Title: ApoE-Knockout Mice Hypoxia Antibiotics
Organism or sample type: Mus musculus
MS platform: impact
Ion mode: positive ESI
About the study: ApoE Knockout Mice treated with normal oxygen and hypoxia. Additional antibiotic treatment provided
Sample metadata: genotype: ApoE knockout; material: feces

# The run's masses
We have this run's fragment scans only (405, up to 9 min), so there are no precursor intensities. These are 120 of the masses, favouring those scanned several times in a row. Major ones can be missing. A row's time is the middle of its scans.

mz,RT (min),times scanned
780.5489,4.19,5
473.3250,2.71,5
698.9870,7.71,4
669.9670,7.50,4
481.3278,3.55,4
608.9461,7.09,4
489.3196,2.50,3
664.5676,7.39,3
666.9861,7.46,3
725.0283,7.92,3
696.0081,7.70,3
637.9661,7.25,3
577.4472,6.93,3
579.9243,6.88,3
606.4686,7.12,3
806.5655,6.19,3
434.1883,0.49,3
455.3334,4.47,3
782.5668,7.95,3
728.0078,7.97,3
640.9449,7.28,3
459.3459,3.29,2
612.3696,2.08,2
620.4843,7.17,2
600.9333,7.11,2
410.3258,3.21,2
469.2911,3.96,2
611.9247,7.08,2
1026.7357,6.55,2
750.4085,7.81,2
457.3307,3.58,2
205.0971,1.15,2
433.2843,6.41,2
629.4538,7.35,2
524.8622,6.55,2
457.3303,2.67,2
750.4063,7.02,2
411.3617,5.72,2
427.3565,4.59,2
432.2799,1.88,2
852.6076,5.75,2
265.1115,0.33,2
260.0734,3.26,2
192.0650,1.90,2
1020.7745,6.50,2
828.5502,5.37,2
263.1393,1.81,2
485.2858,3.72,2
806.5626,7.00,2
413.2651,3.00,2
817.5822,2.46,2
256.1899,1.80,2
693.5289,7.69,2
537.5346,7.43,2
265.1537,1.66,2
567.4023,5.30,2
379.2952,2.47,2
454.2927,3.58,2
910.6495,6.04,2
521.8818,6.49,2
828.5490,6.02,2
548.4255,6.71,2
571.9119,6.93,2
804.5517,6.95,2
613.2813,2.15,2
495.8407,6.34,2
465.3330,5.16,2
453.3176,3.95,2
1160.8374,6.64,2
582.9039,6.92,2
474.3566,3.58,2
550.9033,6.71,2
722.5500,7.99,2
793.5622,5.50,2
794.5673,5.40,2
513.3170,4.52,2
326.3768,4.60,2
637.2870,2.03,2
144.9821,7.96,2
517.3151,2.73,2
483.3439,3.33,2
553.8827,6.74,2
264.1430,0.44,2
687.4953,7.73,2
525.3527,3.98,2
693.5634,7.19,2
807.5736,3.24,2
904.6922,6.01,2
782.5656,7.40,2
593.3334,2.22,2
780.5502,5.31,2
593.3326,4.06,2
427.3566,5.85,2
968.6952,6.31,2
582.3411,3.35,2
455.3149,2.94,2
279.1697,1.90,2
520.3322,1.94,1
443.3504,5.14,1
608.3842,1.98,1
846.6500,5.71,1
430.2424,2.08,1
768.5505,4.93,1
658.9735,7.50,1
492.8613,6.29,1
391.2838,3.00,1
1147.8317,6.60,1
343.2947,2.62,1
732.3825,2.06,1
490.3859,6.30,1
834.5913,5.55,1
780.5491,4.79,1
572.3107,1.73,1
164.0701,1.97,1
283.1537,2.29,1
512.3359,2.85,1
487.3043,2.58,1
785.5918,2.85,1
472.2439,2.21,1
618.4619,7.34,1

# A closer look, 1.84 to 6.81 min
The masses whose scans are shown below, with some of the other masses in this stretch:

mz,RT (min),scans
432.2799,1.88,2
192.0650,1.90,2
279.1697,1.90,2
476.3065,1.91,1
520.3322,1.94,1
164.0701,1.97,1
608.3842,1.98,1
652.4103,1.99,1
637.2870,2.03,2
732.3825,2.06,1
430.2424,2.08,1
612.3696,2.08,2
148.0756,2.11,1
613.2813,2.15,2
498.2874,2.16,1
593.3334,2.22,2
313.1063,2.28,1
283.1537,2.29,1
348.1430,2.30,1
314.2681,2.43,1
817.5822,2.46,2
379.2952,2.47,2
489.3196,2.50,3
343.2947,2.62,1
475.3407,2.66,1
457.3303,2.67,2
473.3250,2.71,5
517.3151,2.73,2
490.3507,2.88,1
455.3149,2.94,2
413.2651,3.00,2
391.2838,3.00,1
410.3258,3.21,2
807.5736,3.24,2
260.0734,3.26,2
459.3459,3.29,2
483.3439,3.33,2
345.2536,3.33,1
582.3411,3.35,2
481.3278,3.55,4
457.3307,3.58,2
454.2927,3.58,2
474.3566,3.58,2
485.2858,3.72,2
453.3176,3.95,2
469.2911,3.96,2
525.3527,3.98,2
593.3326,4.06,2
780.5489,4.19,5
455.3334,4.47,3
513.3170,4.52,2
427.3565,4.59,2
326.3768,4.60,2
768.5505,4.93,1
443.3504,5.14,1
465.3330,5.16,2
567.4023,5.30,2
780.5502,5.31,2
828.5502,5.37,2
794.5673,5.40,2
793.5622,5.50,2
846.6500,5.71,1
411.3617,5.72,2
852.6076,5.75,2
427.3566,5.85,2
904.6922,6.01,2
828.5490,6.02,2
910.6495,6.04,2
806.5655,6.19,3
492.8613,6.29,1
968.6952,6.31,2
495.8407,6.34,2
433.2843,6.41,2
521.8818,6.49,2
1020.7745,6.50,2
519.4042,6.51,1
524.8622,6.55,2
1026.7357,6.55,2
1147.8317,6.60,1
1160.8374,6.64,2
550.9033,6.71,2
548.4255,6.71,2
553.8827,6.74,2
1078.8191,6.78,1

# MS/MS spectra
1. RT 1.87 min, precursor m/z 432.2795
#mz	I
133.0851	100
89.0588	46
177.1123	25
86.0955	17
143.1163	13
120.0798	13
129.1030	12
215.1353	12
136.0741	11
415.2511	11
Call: Composition C18H42NO10+; not identified further. Estimated probability 0.97.
Annotated peaks: m/z 86.0955 C5H12N+; m/z 89.0588 C4H9O2+; m/z 120.0798 C8H10N+; m/z 133.0851 C6H13O3+; m/z 177.1123 C8H17O4+; m/z 415.2511 C18H39O10+ (NH3 lost)

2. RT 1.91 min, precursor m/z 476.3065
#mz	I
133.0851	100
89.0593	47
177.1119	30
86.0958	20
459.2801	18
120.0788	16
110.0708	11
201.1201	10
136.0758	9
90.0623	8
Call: [M+NH4]+ of C20H42O11, probably decaethylene glycol, OCCOCCOCCOCCOCCOCCOCCOCCOCCOCCO. Estimated probability 0.85.
Candidates for C20H42O11 [M+NH4]+, with the chance of each: decaethylene glycol, OCCOCCOCCOCCOCCOCCOCCOCCOCCOCCO, p=0.85; something else, p=0.15
Annotated peaks: m/z 89.0593 C4H9O2+ from *CCOCCO; m/z 133.0851 C6H13O3+ from *CCOCCOCCO; m/z 177.1119 C8H17O4+ from *CCOCCOCCOCCO

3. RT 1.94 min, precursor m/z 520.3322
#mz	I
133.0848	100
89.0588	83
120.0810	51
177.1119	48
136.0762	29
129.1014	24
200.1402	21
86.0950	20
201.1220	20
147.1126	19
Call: Composition C22H50NO12+; not identified further. Estimated probability 0.93. Likely class: Organooxygen compounds.
Annotated peaks: m/z 89.0588 C4H9O2+; m/z 133.0848 C6H13O3+; m/z 177.1119 C8H17O4+

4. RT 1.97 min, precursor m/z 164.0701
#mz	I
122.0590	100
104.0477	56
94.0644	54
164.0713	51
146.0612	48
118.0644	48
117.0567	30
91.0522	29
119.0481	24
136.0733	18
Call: Composition C9H10NO2+; not identified further. This ion alone may not settle the call. Estimated probability 0.97.
Annotated peaks: m/z 94.0644 C6H8N+ (C3H2O2 lost); m/z 117.0567 C8H7N+•; m/z 118.0644 C8H8N+ (CH2O2 lost); m/z 119.0481 C8H7O+ (CH3NO lost); m/z 122.0590 C7H8NO+ (C2H2O lost); m/z 164.0713 C9H10NO2+ precursor

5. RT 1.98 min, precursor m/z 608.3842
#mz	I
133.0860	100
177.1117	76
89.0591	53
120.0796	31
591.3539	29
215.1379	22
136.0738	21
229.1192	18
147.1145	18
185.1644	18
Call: [M+H]+ of C30H50N6O7; a weak lead is CC(C)C(NC(=O)C1CCCN1)C(=O)NC(C(=O)NC(C(=O)N1CCCC1C(=O)N1CCCC1C(=O)O)C(C)C)C(C)C or something close to it. Estimated probability 0.52. Likely class: Polypeptides. What was isolated is the M+1 isotope of that ion.

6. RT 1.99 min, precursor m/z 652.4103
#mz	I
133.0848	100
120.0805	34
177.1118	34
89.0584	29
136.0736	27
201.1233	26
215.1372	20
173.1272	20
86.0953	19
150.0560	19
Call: Ion formula probably C28H62NO15+. The call may need more than this one scan.

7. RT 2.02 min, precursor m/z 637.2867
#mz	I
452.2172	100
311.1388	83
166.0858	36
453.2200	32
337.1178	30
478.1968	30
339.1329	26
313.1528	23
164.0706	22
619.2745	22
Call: Likely formula C33H40N4O9 ([M+H]+, ion C33H41N4O9+). Estimated probability 0.94.
Candidates for C33H40N4O9 [M+H]+, with the chance of each: CC1=C(CCC(=O)O)C(=Cc2[nH]c(CC3NC(=O)C(C(O)CO)=C3C)c(C)c2CCC(=O)O)N=C1C=C1NC(=O)C(C)=C1CCO (in silico), p=0.06; Cc1c(C=O)[nH]c(Cc2[nH]c3c(c2C)C(=O)C(C(=O)O)C3c2[nH]c(CC3NC(=O)C(CO)C3C)c(C)c2CCC(=O)O)c1CCO (in silico), p=0.04; something else, p=0.90
Annotated peaks: m/z 164.0706 C9H10NO2+; m/z 166.0858 C9H12NO2+; m/z 311.1388 C18H19N2O3+; m/z 313.1528 C18H21N2O3+; m/z 337.1178 C19H17N2O4+; m/z 339.1329 C19H19N2O4+; m/z 452.2172 C25H30N3O5+ (C8H11NO4 lost); m/z 619.2745 C33H39N4O8+ (H2O lost)

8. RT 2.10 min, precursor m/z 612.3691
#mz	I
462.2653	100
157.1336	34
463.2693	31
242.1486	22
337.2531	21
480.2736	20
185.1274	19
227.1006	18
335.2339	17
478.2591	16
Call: Not annotated.

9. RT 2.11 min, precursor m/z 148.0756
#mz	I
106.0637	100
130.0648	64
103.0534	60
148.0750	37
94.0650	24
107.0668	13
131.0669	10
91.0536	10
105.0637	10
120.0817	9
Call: Ion formula probably C9H10NO+. Possibly formed in the source. Estimated probability 0.70.
Annotated peaks: m/z 91.0536 C7H7+ (C2H3NO lost); m/z 94.0650 C6H8N+ (C3H2O lost); m/z 103.0534 C8H7+ (CH3NO lost); m/z 106.0637 C7H8N+ (C2H2O lost); m/z 130.0648 C9H8N+ (H2O lost); m/z 148.0750 C9H10NO+ precursor

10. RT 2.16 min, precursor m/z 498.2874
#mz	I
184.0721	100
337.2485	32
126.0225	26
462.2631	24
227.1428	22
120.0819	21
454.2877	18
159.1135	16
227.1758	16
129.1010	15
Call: Unknown.

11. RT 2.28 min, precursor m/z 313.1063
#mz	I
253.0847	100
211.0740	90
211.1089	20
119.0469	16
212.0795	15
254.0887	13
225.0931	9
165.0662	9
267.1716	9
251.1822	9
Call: Likely formula C18H16O5 ([M+H]+, ion C18H17O5+). Estimated probability 0.76.
Annotated peaks: m/z 211.0740 C14H11O2+ (C4H6O3 lost); m/z 253.0847 C16H13O3+ (C2H4O2 lost)

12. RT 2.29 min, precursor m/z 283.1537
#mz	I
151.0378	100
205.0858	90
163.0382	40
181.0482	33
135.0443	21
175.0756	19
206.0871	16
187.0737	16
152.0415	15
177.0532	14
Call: Likely formula C15H22O5 ([M+H]+, ion C15H23O5+). Estimated probability 0.90.
Annotated peaks: m/z 135.0443 C8H7O2+ (C7H16O3 lost); m/z 151.0378 C8H7O3+ (C7H16O2 lost); m/z 181.0482 C9H9O4+ (C6H14O lost); m/z 187.0737 C12H11O2+; m/z 205.0858 C12H13O3+

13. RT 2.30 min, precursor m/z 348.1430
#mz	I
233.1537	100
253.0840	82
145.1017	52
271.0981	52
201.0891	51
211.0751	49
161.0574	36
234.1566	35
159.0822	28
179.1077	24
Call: Ion formula probably C18H22NO6+. The call may need more than this one scan.

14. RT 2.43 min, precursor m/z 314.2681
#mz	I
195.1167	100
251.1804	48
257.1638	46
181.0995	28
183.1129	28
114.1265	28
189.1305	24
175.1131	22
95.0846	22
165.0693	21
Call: Ion formula probably C18H36NO3+. Some main peaks are unassigned, so the spectrum may be mixed.

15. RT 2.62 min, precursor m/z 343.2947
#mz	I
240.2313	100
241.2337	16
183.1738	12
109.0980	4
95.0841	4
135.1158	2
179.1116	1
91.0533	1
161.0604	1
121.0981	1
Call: Composition C19H39N2O3+; not identified further. Estimated probability 1.00.
Annotated peaks: m/z 183.1738 C12H23O+ (C7H16N2O2 lost); m/z 240.2313 C15H30NO+ (C4H9NO2 lost)

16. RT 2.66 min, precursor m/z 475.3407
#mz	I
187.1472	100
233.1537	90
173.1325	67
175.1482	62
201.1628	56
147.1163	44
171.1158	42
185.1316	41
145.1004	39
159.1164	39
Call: Likely formula C29H46O5 ([M+H]+, ion C29H47O5+). Estimated probability 0.92. Likely class: Prenol lipids.
Annotated peaks: m/z 145.1004 C11H13+; m/z 147.1163 C11H15+; m/z 159.1164 C12H15+; m/z 171.1158 C13H15+; m/z 173.1325 C13H17+; m/z 175.1482 C13H19+; m/z 185.1316 C14H17+; m/z 187.1472 C14H19+; m/z 201.1628 C15H21+

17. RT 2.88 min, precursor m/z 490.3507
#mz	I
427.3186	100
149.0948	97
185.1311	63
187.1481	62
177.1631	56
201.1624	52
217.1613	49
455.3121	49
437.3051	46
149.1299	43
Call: Likely formula C29H44O5 ([M+NH4]+, ion C29H48NO5+). Estimated probability 0.92.
Annotated peaks: m/z 149.0948 C10H13O+; m/z 177.1631 C13H21+; m/z 185.1311 C14H17+; m/z 187.1481 C14H19+; m/z 201.1624 C15H21+; m/z 427.3186 C28H43O3+ (CH5NO2 lost); m/z 455.3121 C29H43O4+ (H2O + NH3 lost)

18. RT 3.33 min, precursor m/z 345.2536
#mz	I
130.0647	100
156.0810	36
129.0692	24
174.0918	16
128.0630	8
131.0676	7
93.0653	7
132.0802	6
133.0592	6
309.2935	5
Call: Ion formula probably C21H33N2O2+. Estimated probability 0.55.
Annotated peaks: m/z 93.0653 C2H9N2O2+; m/z 129.0692 C10H9+; m/z 130.0647 C9H8N+; m/z 132.0802 C9H10N+; m/z 156.0810 C11H10N+ (C10H23NO2 lost)

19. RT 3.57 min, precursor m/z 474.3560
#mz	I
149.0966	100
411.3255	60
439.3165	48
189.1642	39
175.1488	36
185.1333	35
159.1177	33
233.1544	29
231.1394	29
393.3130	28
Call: Composition C29H48NO4+; not identified further. A better scan would help confirm this.

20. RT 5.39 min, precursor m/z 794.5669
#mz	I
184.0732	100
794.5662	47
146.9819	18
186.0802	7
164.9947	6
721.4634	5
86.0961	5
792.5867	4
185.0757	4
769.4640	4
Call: Likely formula C45H80NO8P ([M+H]+, ion C45H81NO8P+). Estimated probability 0.96.
Annotated peaks: m/z 86.0961 C5H12N+; m/z 164.9947 C4H6O5P+; m/z 184.0732 C5H15NO4P+; m/z 794.5662 C45H81NO8P+ precursor

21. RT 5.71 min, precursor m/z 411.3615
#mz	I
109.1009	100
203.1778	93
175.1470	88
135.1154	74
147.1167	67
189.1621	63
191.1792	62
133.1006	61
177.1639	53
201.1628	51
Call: Composition C29H47O+; not identified further. Estimated probability 1.00. Likely class: Prenol lipids.
Annotated peaks: m/z 109.1009 C8H13+; m/z 133.1006 C10H13+; m/z 135.1154 C10H15+; m/z 147.1167 C11H15+; m/z 175.1470 C13H19+; m/z 177.1639 C13H21+; m/z 189.1621 C14H21+; m/z 191.1792 C14H23+; m/z 201.1628 C15H21+; m/z 203.1778 C15H23+

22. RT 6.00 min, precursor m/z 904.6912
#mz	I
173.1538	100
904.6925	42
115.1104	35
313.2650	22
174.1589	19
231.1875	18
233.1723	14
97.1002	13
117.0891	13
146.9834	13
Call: Low-mass fragments fit 97.1002 C7H13+.

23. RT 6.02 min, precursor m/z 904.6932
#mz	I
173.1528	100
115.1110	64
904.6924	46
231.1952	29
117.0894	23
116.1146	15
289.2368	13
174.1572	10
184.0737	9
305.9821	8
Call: Ion formula probably C46H98NO15+. Estimated probability 0.66.
Candidates for C46H94O15 [M+NH4]+, with the chance of each: CCCCOCC(C)OCC(C)OCC(C)OCC(C)OCC(C)OCC(C)OCC(C)OCC(C)OCC(C)OCC(C)OCC(C)OCC(C)OCC(C)OCC(C)O, p=0.43; CCCCOC(C)COC(C)COC(C)COC(C)COC(C)COC(C)COC(C)COC(C)COC(C)COC(C)COC(C)COC(C)COC(C)COC(C)CO, p=0.09; something else, p=0.48
Annotated peaks: m/z 115.1110 C7H15O+; m/z 173.1528 C10H21O2+; m/z 231.1952 C13H27O3+; m/z 289.2368 C16H33O4+; m/z 904.6924 C46H98NO15+ precursor

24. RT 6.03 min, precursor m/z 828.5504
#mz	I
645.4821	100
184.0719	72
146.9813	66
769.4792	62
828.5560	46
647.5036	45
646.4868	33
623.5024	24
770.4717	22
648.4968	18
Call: Probably PC 38:6, C46H80NO8P, as [M+Na]+. Estimated probability 0.76.
Annotated peaks: m/z 146.9813 C2H5NaO4P+; m/z 623.5024 C41H67O4+; m/z 648.4968 C42H66NO4+; m/z 770.4717 C42H70NNaO8P+ (C4H10 lost); m/z 828.5560 C46H80NNaO8P+ precursor

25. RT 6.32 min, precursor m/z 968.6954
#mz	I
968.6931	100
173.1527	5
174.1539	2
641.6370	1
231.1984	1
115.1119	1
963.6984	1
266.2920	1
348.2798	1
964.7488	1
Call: Low-mass fragments fit 173.1527 C10H21O2+, 115.1119 C7H15O+.

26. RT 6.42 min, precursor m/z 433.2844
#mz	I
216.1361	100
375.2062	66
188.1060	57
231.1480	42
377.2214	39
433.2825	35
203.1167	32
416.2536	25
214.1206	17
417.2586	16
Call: Composition C28H37N2O2+; not identified further. Estimated probability 0.97. Likely class: Quinolines and derivatives. A better scan would help confirm this.
Annotated peaks: m/z 188.1060 C12H14NO+; m/z 203.1167 C12H15N2O+; m/z 231.1480 C14H19N2O+; m/z 375.2062 C24H27N2O2+ (C4H10 lost); m/z 377.2214 C24H29N2O2+ (C4H8 lost); m/z 433.2825 C28H37N2O2+ precursor

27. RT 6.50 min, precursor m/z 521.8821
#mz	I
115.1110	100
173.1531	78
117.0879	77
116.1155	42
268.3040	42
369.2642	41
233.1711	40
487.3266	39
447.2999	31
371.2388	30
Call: Low-mass fragments fit 173.1531 C10H21O2+, 115.1110 C7H15O+.

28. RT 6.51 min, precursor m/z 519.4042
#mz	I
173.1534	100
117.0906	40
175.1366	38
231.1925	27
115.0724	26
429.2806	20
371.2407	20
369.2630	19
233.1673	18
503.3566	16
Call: Ion formula probably C32H55O5+. Some main peaks are unassigned, so the spectrum may be mixed.

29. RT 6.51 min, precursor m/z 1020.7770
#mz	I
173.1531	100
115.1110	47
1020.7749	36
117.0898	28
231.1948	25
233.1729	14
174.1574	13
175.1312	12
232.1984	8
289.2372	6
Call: Ion formula probably C52H110NO17+. Estimated probability 0.64.
Candidates for C52H106O17 [M+NH4]+, with the chance of each: CCCCOCC(C)OCC(C)OCC(C)OCC(C)OCC(C)OCC(C)OCC(C)OCC(C)OCC(C)OCC(C)OCC(C)OCC(C)OCC(C)OCC(C)OCC(C)OCC(C)O, p=0.48; something else, p=0.52
Annotated peaks: m/z 115.1110 C7H15O+; m/z 117.0898 C6H13O2+; m/z 173.1531 C10H21O2+; m/z 175.1312 C9H19O3+; m/z 231.1948 C13H27O3+; m/z 233.1729 C12H25O4+; m/z 289.2372 C16H33O4+; m/z 1020.7749 C52H110NO17+ precursor

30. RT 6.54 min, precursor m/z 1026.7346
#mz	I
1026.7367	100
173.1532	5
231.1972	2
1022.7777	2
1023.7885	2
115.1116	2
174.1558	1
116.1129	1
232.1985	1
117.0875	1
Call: Low-mass fragments fit 173.1532 C10H21O2+, 115.1116 C7H15O+.

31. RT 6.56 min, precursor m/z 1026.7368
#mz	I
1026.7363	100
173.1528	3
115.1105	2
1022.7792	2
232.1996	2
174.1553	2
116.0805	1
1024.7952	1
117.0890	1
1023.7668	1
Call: Low-mass fragments fit 173.1528 C10H21O2+.

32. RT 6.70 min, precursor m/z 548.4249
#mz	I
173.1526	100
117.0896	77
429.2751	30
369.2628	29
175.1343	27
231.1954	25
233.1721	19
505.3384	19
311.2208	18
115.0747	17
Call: Low-mass fragments fit 173.1526 C10H21O2+, 115.0747 C6H11O2+.

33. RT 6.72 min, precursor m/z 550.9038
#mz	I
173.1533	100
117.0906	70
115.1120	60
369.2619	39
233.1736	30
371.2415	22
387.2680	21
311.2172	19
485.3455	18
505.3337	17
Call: Low-mass fragments fit 173.1533 C10H21O2+, 117.0906 C6H13O2+.

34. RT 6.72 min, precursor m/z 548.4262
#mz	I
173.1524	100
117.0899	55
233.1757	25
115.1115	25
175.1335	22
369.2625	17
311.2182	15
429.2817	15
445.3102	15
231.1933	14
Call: Low-mass fragments fit 115.1115 C7H15O+.

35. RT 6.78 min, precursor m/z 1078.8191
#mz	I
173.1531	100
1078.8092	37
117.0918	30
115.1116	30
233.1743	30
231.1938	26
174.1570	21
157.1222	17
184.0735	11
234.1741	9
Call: Low-mass fragments fit 173.1531 C10H21O2+, 157.1222 C9H17O2+, 115.1116 C7H15O+.

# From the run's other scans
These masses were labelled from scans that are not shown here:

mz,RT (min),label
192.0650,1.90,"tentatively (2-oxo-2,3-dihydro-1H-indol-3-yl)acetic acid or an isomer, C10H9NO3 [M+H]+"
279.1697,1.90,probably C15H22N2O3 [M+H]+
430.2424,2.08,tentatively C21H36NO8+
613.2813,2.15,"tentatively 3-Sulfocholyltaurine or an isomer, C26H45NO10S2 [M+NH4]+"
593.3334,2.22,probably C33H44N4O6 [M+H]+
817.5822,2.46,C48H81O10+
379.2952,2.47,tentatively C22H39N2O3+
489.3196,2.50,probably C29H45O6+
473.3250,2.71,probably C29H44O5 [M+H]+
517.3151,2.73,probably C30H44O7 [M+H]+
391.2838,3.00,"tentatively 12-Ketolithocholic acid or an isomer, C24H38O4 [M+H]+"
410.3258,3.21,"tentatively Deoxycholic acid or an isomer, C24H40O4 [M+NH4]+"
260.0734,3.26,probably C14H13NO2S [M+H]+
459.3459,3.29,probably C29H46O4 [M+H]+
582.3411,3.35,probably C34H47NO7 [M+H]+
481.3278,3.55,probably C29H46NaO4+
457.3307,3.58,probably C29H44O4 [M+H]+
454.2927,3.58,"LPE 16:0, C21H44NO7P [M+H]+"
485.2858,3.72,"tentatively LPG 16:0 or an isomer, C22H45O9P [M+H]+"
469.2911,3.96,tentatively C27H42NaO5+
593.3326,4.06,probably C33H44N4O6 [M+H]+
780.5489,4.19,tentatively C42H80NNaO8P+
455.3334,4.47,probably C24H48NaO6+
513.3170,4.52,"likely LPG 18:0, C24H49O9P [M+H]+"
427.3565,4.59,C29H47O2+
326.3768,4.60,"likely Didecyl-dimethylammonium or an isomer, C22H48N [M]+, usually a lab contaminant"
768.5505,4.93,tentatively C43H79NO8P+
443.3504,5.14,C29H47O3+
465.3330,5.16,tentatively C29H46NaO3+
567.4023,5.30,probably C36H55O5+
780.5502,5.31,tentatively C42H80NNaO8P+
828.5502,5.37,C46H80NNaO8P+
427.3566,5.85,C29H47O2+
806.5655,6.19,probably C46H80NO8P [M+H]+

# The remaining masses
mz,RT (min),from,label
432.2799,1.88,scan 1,C18H42NO10+
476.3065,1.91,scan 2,"likely decaethylene glycol, C20H42O11 [M+NH4]+, usually a lab contaminant"
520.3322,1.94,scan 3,C22H50NO12+
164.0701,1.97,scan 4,probably C9H10NO2+
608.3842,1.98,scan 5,perhaps an isotope peak of C30H51N6O7+
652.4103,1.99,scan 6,tentatively C28H62NO15+
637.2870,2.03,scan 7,probably C33H40N4O9 [M+H]+
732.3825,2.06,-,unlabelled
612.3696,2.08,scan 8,unlabelled
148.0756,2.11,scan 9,tentatively C9H10NO+
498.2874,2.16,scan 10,unlabelled
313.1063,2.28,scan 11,probably C18H16O5 [M+H]+
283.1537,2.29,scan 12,probably C15H22O5 [M+H]+
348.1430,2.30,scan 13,tentatively C18H22NO6+
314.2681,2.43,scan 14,tentatively C18H36NO3+ (the spectrum may be mixed)
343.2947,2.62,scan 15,C19H39N2O3+
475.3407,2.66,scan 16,probably C29H46O5 [M+H]+
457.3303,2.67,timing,probably [M+H-H2O]+ of the molecule that gives 475.3407 (C29H46O5)
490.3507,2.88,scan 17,probably C29H44O5 [M+NH4]+
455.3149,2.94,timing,probably [M+H-H2O]+ of the molecule that gives 490.3507 (C29H44O5)
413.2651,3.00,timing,probably [M+Na]+ of the molecule that gives 391.2838 (tentatively 12-Ketolithocholic acid or an isomer)
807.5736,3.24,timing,probably [2M+Na]+ of the molecule that gives 410.3258 (tentatively Deoxycholic acid or an isomer)
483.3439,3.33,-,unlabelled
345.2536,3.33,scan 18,tentatively C21H33N2O2+
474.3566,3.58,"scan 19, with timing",probably [M+NH4]+ of the molecule that gives 457.3307 (C29H44O4)
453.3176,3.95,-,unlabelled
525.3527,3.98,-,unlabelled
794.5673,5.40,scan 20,probably C45H80NO8P [M+H]+
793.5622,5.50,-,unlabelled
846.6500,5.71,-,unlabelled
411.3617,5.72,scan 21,C29H47O+
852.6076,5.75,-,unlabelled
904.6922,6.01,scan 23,tentatively C46H98NO15+
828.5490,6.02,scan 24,"likely PC 38:6, C46H80NO8P [M+Na]+"
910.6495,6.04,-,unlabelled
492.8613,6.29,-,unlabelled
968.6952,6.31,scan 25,unlabelled
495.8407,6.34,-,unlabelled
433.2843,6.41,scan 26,probably C28H37N2O2+
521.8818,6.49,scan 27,unlabelled
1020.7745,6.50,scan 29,tentatively C52H110NO17+
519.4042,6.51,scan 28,tentatively C32H55O5+ (the spectrum may be mixed)
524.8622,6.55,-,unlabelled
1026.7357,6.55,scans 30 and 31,unlabelled
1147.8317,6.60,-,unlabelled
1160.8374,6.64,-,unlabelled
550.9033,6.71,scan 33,unlabelled
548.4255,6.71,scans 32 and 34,unlabelled
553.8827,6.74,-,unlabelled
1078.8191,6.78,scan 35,unlabelled

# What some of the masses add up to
- At 2.66 min, 2 masses probably come from one molecule, C29H46O5: 475.3407 [M+H]+ and 457.3303 [M+H-H2O]+.
- At 2.88 min, 2 masses probably come from one molecule, C29H44O5: 490.3507 [M+NH4]+ and 455.3149 [M+H-H2O]+.
- At 3.00 min, 2 masses probably come from one molecule, tentatively 12-Ketolithocholic acid or an isomer (C24H38O4): 391.2838 [M+H]+ and 413.2651 [M+Na]+.
- At 3.21 min, 2 masses probably come from one molecule, tentatively Deoxycholic acid or an isomer (C24H40O4): 410.3258 [M+NH4]+ and 807.5736 [2M+Na]+.
- At 3.58 min, 2 masses probably come from one molecule, C29H44O4: 457.3307 [M+H]+ and 474.3566 [M+NH4]+.